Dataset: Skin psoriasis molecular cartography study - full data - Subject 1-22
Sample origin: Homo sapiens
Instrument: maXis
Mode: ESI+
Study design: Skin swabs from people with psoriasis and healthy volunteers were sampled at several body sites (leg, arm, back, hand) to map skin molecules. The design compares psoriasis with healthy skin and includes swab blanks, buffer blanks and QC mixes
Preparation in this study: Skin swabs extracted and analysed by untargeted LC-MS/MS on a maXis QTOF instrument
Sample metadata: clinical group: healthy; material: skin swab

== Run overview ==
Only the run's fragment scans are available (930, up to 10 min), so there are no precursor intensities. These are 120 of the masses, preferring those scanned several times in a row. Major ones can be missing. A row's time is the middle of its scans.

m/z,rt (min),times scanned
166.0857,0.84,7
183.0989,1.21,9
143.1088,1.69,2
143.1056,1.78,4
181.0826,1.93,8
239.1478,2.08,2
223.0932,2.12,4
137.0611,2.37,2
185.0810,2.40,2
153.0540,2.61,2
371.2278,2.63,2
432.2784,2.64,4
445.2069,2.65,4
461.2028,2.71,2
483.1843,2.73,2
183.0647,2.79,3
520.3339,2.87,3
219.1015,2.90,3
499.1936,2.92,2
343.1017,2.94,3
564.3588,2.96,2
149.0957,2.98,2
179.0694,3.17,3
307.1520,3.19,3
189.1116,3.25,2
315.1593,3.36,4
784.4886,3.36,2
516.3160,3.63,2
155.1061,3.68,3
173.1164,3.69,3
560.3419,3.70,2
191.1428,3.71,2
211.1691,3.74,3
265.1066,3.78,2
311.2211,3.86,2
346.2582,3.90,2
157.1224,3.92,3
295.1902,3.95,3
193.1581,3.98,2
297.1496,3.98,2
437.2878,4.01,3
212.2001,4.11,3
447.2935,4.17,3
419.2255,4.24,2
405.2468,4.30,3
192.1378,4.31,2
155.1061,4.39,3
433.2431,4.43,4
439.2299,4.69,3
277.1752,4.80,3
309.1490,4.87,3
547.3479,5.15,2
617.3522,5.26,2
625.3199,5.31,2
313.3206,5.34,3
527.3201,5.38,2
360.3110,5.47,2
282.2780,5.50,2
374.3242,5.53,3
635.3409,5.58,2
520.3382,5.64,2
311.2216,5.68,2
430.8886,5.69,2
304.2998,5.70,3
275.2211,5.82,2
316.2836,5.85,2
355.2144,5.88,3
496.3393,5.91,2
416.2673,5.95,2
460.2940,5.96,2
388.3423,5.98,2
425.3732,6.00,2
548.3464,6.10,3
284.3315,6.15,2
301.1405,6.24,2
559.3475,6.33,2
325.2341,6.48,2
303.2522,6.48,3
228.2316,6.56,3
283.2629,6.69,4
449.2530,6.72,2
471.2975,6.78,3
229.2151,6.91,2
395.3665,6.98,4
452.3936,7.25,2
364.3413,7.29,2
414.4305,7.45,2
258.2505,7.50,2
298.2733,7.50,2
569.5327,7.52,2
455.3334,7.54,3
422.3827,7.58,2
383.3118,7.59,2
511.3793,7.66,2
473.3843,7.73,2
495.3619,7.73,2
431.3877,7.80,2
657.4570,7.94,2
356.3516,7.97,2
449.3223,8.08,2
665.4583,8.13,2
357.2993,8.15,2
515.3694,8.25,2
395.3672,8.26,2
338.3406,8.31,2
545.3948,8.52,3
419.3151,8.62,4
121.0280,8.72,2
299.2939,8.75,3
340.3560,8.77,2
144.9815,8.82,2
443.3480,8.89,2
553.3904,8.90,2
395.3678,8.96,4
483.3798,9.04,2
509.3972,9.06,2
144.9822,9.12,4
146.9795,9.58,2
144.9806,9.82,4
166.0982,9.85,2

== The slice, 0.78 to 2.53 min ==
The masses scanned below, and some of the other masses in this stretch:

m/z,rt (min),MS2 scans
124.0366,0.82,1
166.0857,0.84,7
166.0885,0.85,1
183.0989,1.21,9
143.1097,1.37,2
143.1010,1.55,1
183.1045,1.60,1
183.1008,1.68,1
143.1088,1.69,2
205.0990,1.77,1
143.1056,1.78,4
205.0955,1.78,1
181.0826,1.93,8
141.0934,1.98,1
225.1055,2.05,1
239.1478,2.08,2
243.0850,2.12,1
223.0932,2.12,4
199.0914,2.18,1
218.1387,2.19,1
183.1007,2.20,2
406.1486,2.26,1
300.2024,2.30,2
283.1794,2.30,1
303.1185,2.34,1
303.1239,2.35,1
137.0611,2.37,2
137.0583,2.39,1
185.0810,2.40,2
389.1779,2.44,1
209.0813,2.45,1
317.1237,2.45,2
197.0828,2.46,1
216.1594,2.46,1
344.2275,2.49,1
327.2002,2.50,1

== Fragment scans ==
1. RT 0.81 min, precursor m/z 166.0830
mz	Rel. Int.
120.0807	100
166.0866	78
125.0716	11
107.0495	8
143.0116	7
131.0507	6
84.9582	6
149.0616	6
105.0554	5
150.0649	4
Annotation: No confident match or formula.

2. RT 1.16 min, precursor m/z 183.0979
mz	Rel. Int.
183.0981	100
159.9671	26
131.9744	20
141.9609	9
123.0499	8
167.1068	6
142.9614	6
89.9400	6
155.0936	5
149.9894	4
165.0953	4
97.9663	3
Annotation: Reads as inorganic or metal-containing ion. This scan alone may not settle the call.

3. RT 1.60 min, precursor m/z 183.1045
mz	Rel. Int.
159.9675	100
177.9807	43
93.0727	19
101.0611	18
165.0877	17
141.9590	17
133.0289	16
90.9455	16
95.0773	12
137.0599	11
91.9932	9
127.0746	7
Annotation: Reads as inorganic or metal-containing ion. This scan alone may not settle the call.

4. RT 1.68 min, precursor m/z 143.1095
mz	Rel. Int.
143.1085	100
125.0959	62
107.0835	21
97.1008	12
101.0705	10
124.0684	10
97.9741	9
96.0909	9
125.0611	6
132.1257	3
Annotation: No confident match or formula.

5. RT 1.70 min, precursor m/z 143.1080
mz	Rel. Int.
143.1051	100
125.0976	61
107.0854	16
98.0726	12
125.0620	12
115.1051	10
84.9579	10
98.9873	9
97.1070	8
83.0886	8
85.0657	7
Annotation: Precursor loses H2O to 125.0976. Small ions: 85.0657 C5H9O+.

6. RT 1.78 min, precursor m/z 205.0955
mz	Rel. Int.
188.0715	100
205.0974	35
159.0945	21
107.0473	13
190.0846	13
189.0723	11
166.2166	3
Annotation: Likely Tryptophan, NC(Cc1c[nH]c2ccccc12)C(=O)O (C11H12N2O2, [M+H]+). Likely class: Indoles and derivatives.
Assigned peaks: 188.0715 C11H10NO2+; 205.0974 precursor
Structure candidates for C11H12N2O2 [M+H]+, most likely first: Tryptophan, NC(Cc1c[nH]c2ccccc12)C(=O)O, p=75%; not listed, p=25%

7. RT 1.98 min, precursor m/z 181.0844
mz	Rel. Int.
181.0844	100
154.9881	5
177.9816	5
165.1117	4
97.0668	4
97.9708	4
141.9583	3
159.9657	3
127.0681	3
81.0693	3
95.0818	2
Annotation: Ion formula probably C10H13O3+. This scan alone may not settle the call.

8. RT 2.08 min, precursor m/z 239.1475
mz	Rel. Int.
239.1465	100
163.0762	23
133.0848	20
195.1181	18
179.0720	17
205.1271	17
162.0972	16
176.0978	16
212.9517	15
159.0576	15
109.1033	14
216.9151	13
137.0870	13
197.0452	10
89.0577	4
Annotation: Composition C10H23O6+; not identified further. This scan alone may not settle the call. Some main peaks are unassigned, so the spectrum may be mixed.

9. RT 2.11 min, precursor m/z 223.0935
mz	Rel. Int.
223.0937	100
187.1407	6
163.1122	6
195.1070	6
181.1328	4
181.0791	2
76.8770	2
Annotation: Ion formula probably C10H16NaO4+. This scan alone may not settle the call.

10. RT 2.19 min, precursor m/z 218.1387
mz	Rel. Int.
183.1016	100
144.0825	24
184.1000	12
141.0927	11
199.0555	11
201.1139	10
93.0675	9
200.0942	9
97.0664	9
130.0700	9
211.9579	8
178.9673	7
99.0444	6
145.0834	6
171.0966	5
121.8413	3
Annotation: Likely formula C10H16O4 ([M+NH4]+, ion C10H20NO4+). This scan alone may not settle the call.
Assigned peaks: 99.0444 C5H7O2+; 183.1016 C10H15O3+
Structure candidates for C10H16O4 [M+NH4]+, most likely first: 6,9-dioxo-decanoic acid, CC(=O)CCC(=O)CCCCC(=O)O, p=29%; 2-[1-(carboxymethyl)cyclohexyl]acetic acid, O=C(O)CC1(CC(=O)O)CCCCC1, p=4%; not listed, p=67%

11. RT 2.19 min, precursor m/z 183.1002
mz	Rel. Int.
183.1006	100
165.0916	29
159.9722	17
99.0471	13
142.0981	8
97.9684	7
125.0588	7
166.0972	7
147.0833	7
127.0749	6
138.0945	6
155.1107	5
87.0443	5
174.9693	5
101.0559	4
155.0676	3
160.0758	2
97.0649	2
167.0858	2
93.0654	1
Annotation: Composition C10H15O3+; not identified further. This scan alone may not settle the call.

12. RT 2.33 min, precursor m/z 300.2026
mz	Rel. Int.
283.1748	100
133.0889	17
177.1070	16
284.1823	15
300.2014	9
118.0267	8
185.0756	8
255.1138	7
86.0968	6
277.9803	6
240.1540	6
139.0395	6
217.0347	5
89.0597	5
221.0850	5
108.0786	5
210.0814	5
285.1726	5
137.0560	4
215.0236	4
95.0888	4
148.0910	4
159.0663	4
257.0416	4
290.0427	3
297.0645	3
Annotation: Precursor loses NH3 to 283.1748. Small ions: 89.0597 C4H9O2+, 86.0968 C5H12N+.

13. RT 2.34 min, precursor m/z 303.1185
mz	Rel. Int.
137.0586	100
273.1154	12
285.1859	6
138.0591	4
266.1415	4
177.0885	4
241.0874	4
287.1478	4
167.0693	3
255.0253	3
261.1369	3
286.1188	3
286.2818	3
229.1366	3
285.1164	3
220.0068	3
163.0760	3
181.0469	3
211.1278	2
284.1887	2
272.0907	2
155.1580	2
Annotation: Ion formula probably C15H20NaO5+. This scan alone may not settle the call.
Assigned peaks: 137.0586 C8H9O2+

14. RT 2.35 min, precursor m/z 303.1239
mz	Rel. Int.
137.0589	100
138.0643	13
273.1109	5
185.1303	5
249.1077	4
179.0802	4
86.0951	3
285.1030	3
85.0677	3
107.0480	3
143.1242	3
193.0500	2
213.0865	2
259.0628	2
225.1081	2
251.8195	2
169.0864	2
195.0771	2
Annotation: Likely formula C17H18O5 ([M+H]+, ion C17H19O5+).
Assigned peaks: 137.0589 C8H9O2+; 273.1109 C16H17O4+

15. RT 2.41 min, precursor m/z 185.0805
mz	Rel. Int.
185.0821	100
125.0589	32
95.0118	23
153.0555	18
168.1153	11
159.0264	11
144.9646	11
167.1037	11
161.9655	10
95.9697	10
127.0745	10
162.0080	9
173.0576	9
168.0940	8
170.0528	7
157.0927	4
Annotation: Likely formula C9H12O4 ([M+H]+, ion C9H13O4+).

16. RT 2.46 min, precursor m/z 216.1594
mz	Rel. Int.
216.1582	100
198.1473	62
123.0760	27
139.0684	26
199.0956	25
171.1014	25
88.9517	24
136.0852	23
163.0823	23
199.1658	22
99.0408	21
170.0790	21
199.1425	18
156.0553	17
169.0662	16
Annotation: Composition C11H22NO3+; not identified further.

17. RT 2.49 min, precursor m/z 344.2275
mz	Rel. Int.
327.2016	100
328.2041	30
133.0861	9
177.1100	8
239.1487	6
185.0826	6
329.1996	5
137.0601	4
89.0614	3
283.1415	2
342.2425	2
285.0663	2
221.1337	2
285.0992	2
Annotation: [M+NH4]+ of C14H30O8; a weak lead is heptaethylene glycol, OCCOCCOCCOCCOCCOCCOCCO or something close to it. Another ion of the same compound would help confirm this.
Assigned peaks: 133.0861 C6H13O3+; 239.1487 C10H23O6+; 327.2016 C14H31O8+

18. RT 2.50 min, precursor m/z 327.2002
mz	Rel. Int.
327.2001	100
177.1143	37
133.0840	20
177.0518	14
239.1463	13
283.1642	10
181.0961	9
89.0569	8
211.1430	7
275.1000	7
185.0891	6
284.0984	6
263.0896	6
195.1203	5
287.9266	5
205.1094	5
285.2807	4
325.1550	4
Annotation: Comes out with scan 17, and the two masses fit one molecule, C14H30O8, as [M+NH4]+ there and [M+H]+ here. So this ion is probably C14H31O8+.

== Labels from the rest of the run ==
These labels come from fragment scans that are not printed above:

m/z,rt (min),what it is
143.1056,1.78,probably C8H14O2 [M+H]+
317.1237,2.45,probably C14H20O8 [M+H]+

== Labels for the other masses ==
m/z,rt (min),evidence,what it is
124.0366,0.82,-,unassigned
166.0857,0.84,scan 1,unassigned
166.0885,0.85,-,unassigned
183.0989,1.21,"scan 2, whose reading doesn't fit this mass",unassigned
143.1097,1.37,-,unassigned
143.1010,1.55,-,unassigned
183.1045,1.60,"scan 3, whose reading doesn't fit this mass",unassigned
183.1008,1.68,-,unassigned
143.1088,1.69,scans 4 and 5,unassigned
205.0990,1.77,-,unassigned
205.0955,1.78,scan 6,"likely Tryptophan, C11H12N2O2 [M+H]+"
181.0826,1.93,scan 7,tentatively C10H13O3+
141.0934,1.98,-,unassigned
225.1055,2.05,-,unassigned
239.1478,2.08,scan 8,probably C10H23O6+ (the spectrum may be mixed)
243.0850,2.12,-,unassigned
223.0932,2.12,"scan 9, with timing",probably [M+Na]+ of the molecule that gives 218.1387 (C10H16O4)
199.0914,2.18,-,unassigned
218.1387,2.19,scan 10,probably C10H16O4 [M+NH4]+
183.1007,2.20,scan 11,probably C10H15O3+
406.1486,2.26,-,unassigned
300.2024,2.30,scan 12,unassigned
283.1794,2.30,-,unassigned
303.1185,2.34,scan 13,tentatively C15H20NaO5+
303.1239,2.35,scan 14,probably C17H18O5 [M+H]+
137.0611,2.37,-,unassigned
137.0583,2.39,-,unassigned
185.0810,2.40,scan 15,probably C9H12O4 [M+H]+
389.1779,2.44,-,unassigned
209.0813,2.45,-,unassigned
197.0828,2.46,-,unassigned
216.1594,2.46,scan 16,probably C11H22NO3+
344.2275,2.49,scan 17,"tentatively heptaethylene glycol or an isomer, C14H30O8 [M+NH4]+, usually a lab contaminant"
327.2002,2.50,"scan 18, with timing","probably [M+H]+ of the molecule that gives 344.2275 (tentatively heptaethylene glycol or an isomer), usually a lab contaminant"

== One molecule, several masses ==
- At 2.19 min, 2 masses probably come from one molecule, C10H16O4: 218.1387 [M+NH4]+ and 223.0932 [M+Na]+.
- At 2.49 min, 2 masses probably come from one molecule, tentatively heptaethylene glycol or an isomer (C14H30O8), usually a lab contaminant: 344.2275 [M+NH4]+ and 327.2002 [M+H]+.